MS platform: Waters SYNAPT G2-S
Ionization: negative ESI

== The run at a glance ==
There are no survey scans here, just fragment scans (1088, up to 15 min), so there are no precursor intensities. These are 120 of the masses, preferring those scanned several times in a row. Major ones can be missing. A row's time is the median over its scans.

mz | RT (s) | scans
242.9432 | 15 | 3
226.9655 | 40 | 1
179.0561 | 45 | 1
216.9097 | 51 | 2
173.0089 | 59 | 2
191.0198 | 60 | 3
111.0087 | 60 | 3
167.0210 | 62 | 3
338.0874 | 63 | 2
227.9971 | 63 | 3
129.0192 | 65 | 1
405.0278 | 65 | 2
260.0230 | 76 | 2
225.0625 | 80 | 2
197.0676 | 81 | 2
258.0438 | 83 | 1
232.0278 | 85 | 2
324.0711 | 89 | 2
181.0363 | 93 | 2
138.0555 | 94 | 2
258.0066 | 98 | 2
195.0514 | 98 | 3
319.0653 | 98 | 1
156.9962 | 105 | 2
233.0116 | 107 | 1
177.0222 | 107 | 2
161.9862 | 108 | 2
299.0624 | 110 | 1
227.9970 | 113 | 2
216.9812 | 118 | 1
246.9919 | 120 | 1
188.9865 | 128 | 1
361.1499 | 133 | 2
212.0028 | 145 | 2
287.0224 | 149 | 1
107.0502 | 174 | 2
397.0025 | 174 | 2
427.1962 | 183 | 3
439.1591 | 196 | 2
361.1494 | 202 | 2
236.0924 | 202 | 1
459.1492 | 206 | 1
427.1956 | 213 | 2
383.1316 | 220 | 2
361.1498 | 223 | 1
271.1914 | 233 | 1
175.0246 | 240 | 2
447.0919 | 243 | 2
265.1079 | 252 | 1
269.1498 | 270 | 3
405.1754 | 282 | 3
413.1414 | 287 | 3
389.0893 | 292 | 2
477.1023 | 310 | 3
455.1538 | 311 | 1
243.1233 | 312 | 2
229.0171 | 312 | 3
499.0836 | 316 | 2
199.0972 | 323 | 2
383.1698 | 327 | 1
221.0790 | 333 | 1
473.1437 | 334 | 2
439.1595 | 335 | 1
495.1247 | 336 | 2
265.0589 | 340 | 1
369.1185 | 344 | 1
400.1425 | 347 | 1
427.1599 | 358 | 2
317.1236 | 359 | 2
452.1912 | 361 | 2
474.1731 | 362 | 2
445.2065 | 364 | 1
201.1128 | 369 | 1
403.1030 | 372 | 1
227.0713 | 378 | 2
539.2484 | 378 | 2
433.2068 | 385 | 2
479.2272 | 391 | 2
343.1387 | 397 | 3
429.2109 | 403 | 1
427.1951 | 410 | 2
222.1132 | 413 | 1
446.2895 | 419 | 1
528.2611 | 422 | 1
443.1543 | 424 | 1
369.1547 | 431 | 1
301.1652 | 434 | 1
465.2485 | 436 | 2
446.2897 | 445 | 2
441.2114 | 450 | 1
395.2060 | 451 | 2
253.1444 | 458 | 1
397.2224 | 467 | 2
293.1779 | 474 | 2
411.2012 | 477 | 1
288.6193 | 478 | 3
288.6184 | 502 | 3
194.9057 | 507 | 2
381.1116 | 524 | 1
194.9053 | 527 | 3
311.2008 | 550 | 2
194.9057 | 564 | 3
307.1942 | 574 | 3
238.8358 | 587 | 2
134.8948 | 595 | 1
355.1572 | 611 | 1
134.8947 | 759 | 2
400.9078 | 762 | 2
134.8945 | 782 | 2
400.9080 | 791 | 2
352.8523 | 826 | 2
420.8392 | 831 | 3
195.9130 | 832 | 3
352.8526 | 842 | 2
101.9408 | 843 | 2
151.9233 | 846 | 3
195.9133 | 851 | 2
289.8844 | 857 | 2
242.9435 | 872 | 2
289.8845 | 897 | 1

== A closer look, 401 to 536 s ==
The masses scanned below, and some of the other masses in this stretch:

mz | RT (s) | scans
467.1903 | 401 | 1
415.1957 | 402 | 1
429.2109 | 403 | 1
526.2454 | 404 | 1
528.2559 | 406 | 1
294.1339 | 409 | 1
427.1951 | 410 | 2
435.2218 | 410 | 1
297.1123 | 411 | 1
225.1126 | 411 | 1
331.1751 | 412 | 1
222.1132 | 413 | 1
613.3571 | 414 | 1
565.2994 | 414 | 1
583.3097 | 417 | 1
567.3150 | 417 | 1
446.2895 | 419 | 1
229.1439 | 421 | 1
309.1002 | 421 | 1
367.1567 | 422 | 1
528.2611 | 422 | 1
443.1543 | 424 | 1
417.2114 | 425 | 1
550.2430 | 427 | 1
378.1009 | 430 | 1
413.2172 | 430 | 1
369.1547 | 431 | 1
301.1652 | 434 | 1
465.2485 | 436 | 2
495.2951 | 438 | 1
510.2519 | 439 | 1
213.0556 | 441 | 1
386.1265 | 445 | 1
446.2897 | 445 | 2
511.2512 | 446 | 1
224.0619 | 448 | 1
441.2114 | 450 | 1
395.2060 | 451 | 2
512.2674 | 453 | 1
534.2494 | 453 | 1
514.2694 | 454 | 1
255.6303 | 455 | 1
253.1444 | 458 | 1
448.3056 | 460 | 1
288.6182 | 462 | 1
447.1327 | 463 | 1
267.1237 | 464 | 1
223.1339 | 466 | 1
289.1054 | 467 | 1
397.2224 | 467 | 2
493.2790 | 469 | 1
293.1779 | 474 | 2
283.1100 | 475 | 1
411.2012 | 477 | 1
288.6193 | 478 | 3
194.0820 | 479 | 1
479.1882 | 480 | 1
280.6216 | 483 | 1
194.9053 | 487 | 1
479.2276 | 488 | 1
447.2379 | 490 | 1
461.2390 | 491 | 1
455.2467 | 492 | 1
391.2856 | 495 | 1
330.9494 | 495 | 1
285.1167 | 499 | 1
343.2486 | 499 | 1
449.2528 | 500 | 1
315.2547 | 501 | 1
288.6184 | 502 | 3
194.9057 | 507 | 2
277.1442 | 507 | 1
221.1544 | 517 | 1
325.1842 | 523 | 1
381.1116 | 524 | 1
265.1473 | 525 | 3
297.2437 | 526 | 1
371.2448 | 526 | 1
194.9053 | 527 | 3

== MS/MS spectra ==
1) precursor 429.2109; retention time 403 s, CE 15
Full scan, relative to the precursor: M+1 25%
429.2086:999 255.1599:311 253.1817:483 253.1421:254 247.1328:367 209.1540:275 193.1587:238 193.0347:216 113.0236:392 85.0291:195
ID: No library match. No formula scored well. Mass differences fit C6H8O6 to 253.1817.

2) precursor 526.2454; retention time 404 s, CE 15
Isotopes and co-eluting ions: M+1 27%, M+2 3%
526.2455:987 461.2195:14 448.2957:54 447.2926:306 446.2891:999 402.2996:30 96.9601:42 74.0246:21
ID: Tentative composition C26H40NO8S-. Estimated probability 0.54.
Peak assignments: 526.2455 C26H40NO8S- (precursor); 446.2891 C26H40NO5- loss of SO3; 96.9601 HO4S-

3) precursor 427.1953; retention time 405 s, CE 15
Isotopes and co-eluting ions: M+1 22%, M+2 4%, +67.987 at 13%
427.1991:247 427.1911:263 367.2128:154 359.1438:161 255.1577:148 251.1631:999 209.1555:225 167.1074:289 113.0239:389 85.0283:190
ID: Tentative composition C21H31O9-. This scan alone may not settle the call.

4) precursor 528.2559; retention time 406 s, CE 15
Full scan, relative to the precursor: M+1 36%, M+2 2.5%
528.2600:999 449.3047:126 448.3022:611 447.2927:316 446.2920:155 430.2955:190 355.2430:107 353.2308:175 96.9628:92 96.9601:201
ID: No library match. No formula scored well. Mass differences fit SO3 to 448.3022.

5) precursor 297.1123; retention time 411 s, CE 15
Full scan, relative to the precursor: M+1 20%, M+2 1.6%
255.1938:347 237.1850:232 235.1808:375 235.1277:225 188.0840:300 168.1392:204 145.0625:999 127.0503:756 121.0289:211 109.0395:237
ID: Tentative composition C18H17O4-. Much of the strong signal is not assigned to this ion.

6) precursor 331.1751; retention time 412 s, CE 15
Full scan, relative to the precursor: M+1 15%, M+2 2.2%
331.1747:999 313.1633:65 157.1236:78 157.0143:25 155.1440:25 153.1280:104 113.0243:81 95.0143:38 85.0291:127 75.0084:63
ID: Composition C16H27O7-; not identified further. Estimated probability 0.99.
Peak assignments: 331.1747 C16H27O7- (precursor); 313.1633 C16H25O6- loss of H2O; 157.1236 C9H17O2-; 157.0143 C6H5O5-; 155.1440 C10H19O-; 153.1280 C10H17O-; 113.0243 C5H5O3-; 95.0143 C5H3O2-; 85.0291 C4H5O2-; 75.0084 C2H3O3-

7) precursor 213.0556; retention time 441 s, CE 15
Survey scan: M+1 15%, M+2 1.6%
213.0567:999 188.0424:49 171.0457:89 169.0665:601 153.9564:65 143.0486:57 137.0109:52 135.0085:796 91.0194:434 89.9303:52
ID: [M-H]- of C13H10O3; best candidate, uncertain: 2,4-Dihydroxybenzophenone, O=C(c1ccccc1)c1ccc(O)cc1O. Estimated probability 0.70.
Peak assignments: 213.0567 C13H9O3- (precursor); 171.0457 C11H7O2- loss of C2H2O; 169.0665 C12H9O- loss of CO2
Chance of each structure for C13H10O3 [M-H]-: 2,4-Dihydroxybenzophenone, O=C(c1ccccc1)c1ccc(O)cc1O: 70%; other: 30%

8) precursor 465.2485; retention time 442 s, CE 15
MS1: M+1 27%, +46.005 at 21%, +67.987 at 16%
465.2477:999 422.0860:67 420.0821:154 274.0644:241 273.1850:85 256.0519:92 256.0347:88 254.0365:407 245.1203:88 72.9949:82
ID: Tentative composition C25H37O8-. This scan alone may not settle the call.

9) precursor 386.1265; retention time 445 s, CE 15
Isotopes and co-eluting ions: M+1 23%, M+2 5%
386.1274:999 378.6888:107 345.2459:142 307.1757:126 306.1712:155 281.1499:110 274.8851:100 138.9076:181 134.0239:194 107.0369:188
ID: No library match. No formula scored well. Mass differences fit SO3 to 306.1712.

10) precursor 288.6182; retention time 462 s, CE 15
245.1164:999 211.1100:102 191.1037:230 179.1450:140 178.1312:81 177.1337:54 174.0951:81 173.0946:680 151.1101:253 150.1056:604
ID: Likely inorganic or metal-containing ion. This scan alone may not settle the call. Estimated probability 0.78.

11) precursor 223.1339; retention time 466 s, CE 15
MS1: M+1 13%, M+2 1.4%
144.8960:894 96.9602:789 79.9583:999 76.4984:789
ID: Composition C13H19O3-; not identified further. This scan alone may not settle the call. Much of the strong signal is not assigned to this ion.

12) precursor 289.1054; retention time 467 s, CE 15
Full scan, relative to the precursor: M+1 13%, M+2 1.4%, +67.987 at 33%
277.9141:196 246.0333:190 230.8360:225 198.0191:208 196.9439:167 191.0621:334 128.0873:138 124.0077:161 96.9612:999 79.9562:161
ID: Composition C14H18NaO5-; not identified further. Another ion of the same compound would help confirm this. Much of the strong signal is not assigned to this ion.

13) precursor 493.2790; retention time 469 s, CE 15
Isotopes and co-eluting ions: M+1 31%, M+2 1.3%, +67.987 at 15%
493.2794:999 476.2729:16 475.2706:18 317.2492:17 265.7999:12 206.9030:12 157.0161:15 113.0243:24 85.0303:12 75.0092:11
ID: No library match. No formula scored well. Mass differences fit H2O to 475.2706, C6H8O6 to 317.2492.

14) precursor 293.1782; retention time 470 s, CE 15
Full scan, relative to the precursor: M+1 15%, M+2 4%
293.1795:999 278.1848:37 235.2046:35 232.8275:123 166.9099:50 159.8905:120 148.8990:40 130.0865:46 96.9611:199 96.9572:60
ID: Composition C14H29O4S-; not identified further. This scan alone may not settle the call.

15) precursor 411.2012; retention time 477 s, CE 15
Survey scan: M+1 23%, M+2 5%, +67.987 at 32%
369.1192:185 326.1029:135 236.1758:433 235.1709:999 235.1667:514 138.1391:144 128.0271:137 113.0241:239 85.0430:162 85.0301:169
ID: Tentative composition C21H31O8-. Much of the strong signal is not assigned to this ion.

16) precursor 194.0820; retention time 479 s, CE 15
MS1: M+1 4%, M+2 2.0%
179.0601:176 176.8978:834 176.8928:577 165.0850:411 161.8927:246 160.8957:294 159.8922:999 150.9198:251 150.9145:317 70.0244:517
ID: Composition C10H12NO3-; not identified further. This scan alone may not settle the call. Much of the strong signal is not assigned to this ion.

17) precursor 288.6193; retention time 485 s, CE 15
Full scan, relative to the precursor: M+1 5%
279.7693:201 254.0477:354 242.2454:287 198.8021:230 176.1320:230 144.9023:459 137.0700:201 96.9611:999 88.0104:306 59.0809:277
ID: Likely multiply charged ion. Another ion of the same compound would help confirm this. Estimated probability 0.90.

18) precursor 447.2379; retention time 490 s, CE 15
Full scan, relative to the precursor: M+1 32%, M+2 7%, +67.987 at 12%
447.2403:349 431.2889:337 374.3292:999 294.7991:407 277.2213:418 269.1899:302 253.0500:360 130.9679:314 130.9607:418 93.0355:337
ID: Tentative composition C25H35O7-. This scan alone may not settle the call. Much of the strong signal is not assigned to this ion.

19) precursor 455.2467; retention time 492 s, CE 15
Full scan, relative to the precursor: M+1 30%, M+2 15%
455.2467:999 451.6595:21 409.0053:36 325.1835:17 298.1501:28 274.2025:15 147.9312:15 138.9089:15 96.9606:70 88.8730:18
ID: Composition C24H39O6S-; not identified further. This scan alone may not settle the call.

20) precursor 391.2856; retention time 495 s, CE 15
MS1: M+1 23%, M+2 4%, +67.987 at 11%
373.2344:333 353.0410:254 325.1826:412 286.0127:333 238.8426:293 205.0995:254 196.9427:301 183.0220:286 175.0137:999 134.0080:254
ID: Composition C24H39O4-; not identified further. This scan alone may not settle the call. Much of the strong signal is not assigned to this ion.

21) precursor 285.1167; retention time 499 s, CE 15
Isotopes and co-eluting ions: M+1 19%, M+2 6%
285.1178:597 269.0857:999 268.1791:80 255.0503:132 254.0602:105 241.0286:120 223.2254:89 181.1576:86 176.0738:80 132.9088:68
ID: [M-H]- of C14H22O4S; best candidate, uncertain: 3,5-ditert-butyl-4-hydroxybenzenesulfonic acid, CC(C)(C)c1cc(S(=O)(=O)O)cc(C(C)(C)C)c1O. Estimated probability 0.51.
Peak assignments: 285.1178 C14H21O4S- (precursor); 269.0857 C13H17O4S- loss of CH4
Chance of each structure for C14H22O4S [M-H]-: 3,5-ditert-butyl-4-hydroxybenzenesulfonic acid, CC(C)(C)c1cc(S(=O)(=O)O)cc(C(C)(C)C)c1O: 51%; other: 49%

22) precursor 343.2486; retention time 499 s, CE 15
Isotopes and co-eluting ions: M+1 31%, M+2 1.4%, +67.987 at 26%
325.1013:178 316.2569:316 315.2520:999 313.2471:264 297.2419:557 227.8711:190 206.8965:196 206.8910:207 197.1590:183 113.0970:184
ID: Tentative composition C19H35O5-. Much of the strong signal is not assigned to this ion.

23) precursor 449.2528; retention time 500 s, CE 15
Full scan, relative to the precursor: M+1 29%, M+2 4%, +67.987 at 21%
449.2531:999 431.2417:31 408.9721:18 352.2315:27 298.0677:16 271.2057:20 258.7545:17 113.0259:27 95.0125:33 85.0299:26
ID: Tentative composition C25H37O7-.

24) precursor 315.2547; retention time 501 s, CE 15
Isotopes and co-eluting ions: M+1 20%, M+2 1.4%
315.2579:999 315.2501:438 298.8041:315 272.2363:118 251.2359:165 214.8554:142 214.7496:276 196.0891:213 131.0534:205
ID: Tentative composition C18H35O4-. This scan alone may not settle the call.

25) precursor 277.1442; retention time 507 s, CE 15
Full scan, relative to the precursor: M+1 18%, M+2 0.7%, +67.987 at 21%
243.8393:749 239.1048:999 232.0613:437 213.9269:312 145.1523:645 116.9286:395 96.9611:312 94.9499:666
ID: Tentative composition C16H21O4-. Much of the strong signal is not assigned to this ion.

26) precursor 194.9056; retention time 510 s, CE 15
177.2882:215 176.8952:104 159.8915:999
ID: Likely inorganic or metal-containing ion. This scan alone may not settle the call. Estimated probability 0.78. The spectrum may be mixed.

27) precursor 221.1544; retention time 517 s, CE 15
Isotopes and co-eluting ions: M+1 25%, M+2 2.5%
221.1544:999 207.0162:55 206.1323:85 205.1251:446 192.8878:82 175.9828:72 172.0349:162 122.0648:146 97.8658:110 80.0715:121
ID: C14H21O2-; most likely C14H22O2 as [M-H]-. No structure assigned.

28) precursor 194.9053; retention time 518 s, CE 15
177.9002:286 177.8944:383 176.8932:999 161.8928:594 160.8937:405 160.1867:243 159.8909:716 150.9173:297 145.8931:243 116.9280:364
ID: Likely inorganic or metal-containing ion. This scan alone may not settle the call. Estimated probability 0.78. The spectrum may be mixed.

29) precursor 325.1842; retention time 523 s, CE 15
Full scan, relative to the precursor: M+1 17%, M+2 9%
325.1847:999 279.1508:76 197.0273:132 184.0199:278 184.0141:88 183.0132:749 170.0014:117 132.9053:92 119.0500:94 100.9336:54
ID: C18H29O3S-; most likely C18H30O3S as [M-H]-. No structure assigned. Estimated probability 0.92. Class: Benzene and substituted derivatives. This scan alone may not settle the call.
Peak assignments: 325.1847 C18H29O3S- (precursor); 197.0273 C9H9O3S-; 183.0132 C8H7O3S-; 119.0500 C8H7O-
Chance of each structure for C18H30O3S [M-H]-: Dodecylbenzenesulfonic acid, CCCCCCCCCCCCc1ccc(S(=O)(=O)O)cc1: 21%; 4-dodecan-3-ylbenzenesulfonic acid, CCCCCCCCCC(CC)c1ccc(S(=O)(=O)O)cc1: 6%; other: 73%

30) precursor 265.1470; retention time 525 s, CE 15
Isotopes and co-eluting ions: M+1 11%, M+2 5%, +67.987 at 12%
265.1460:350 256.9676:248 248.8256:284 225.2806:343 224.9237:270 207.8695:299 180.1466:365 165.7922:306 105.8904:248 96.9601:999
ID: Tentative composition C12H25O4S-. This scan alone may not settle the call. Much of the strong signal is not assigned to this ion.

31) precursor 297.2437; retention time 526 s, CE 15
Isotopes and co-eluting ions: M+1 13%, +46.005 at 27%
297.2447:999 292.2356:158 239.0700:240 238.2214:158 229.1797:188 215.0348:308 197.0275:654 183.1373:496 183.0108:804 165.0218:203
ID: Tentative composition C18H33O3-. Much of the strong signal is not assigned to this ion.

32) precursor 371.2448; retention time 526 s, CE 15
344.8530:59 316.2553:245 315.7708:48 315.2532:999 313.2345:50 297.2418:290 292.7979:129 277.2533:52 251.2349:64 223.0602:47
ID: Composition C20H35O6-; not identified further. This scan alone may not settle the call. Estimated probability 0.91.
Peak assignments: 315.2532 C18H35O4- loss of C2O2; 297.2418 C18H33O3- loss of C2H2O3

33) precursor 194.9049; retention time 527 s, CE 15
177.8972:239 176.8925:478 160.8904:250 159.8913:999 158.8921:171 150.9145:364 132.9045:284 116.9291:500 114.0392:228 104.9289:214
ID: Likely inorganic or metal-containing ion. Estimated probability 0.80. The spectrum may be mixed.

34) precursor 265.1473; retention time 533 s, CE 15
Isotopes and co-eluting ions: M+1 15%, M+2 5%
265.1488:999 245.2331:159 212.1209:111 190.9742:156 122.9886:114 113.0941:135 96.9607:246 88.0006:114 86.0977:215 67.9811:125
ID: Tentative composition C12H25O4S-. This scan alone may not settle the call.

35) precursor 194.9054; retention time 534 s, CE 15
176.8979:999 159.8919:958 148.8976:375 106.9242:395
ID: Likely inorganic or metal-containing ion. This scan alone may not settle the call. Estimated probability 0.78. The spectrum may be mixed.

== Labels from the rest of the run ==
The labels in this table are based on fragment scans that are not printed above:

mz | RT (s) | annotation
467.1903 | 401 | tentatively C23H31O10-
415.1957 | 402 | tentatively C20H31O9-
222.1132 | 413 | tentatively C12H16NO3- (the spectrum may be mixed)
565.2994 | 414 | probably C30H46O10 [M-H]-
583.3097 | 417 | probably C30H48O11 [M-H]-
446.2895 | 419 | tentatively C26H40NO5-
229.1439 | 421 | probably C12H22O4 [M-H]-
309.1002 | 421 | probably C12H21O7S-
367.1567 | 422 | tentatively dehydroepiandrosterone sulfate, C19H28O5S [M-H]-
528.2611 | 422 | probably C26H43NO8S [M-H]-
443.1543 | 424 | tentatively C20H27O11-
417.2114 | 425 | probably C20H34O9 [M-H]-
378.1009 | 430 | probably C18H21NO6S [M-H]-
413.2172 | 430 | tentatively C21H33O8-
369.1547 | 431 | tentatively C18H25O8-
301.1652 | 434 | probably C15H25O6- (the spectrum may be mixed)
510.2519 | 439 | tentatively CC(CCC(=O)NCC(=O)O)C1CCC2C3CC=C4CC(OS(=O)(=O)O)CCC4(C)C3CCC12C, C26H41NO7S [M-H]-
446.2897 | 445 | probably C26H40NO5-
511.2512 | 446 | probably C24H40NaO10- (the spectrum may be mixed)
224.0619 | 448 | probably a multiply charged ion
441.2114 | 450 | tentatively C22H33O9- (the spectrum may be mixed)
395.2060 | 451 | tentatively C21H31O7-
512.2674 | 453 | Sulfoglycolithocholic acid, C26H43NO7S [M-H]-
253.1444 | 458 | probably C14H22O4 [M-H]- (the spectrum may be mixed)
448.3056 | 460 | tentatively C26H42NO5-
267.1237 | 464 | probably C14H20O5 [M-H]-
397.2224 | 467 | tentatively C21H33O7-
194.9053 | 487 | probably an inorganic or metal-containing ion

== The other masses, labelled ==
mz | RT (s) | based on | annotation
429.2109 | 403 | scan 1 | unknown
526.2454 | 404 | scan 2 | tentatively C26H40NO8S-
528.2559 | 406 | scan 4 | unknown
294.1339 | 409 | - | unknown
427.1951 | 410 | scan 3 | tentatively C21H31O9-
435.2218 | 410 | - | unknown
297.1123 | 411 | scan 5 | tentatively C18H17O4- (the spectrum may be mixed)
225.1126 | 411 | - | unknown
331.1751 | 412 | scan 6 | C16H27O7-
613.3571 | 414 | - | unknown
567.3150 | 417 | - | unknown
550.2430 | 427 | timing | probably [M+Na-2H]- of the molecule that gives 528.2611 (C26H43NO8S)
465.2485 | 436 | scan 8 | tentatively C25H37O8-
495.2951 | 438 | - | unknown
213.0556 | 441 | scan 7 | tentatively 2,4-Dihydroxybenzophenone, C13H10O3 [M-H]-, usually a lab contaminant
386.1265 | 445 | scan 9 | unknown
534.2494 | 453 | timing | probably [M+Na-2H]- of the molecule that gives 512.2674 (Sulfoglycolithocholic acid)
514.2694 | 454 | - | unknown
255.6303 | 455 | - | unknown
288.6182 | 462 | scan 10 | probably an inorganic or metal-containing ion
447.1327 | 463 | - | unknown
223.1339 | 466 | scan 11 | probably C13H19O3- (the spectrum may be mixed)
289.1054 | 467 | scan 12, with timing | probably [M+Na-2H]- of the molecule that gives 267.1237 (C14H20O5)
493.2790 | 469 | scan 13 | unknown
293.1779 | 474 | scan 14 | probably C14H29O4S-
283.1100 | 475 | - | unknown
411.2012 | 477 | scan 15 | tentatively C21H31O8- (the spectrum may be mixed)
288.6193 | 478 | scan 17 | probably a multiply charged ion
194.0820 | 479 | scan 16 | probably C10H12NO3- (the spectrum may be mixed)
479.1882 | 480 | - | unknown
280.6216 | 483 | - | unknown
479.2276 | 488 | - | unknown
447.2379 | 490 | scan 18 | tentatively C25H35O7- (the spectrum may be mixed)
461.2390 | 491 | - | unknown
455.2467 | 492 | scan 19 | probably C24H39O6S-
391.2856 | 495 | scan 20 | probably C24H39O4- (the spectrum may be mixed)
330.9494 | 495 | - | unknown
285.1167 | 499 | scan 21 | tentatively 3,5-ditert-butyl-4-hydroxybenzenesulfonic acid, C14H22O4S [M-H]-
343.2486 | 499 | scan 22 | tentatively C19H35O5- (the spectrum may be mixed)
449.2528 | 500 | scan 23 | tentatively C25H37O7-
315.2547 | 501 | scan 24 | tentatively C18H35O4-
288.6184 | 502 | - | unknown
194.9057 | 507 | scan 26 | probably an inorganic or metal-containing ion
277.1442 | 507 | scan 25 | tentatively C16H21O4- (the spectrum may be mixed)
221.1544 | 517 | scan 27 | probably C14H22O2 [M-H]-
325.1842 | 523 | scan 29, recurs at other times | probably C18H30O3S [M-H]- (perhaps background, or a peak's tail)
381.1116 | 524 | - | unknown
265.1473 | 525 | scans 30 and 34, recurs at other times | tentatively C12H25O4S- (the spectrum may be mixed) (perhaps background, or a peak's tail)
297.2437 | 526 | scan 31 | tentatively C18H33O3- (the spectrum may be mixed)
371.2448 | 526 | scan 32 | probably C20H35O6-
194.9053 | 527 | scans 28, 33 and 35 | probably an inorganic or metal-containing ion

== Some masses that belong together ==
- At 422 s, 2 masses probably come from one molecule, C26H43NO8S: 528.2611 [M-H]- and 550.2430 [M+Na-2H]-.
- At 453 s, 2 masses probably come from one molecule, Sulfoglycolithocholic acid (C26H43NO7S): 512.2674 [M-H]- and 534.2494 [M+Na-2H]-.
- At 464 s, 2 masses probably come from one molecule, C14H20O5: 267.1237 [M-H]- and 289.1054 [M+Na-2H]-.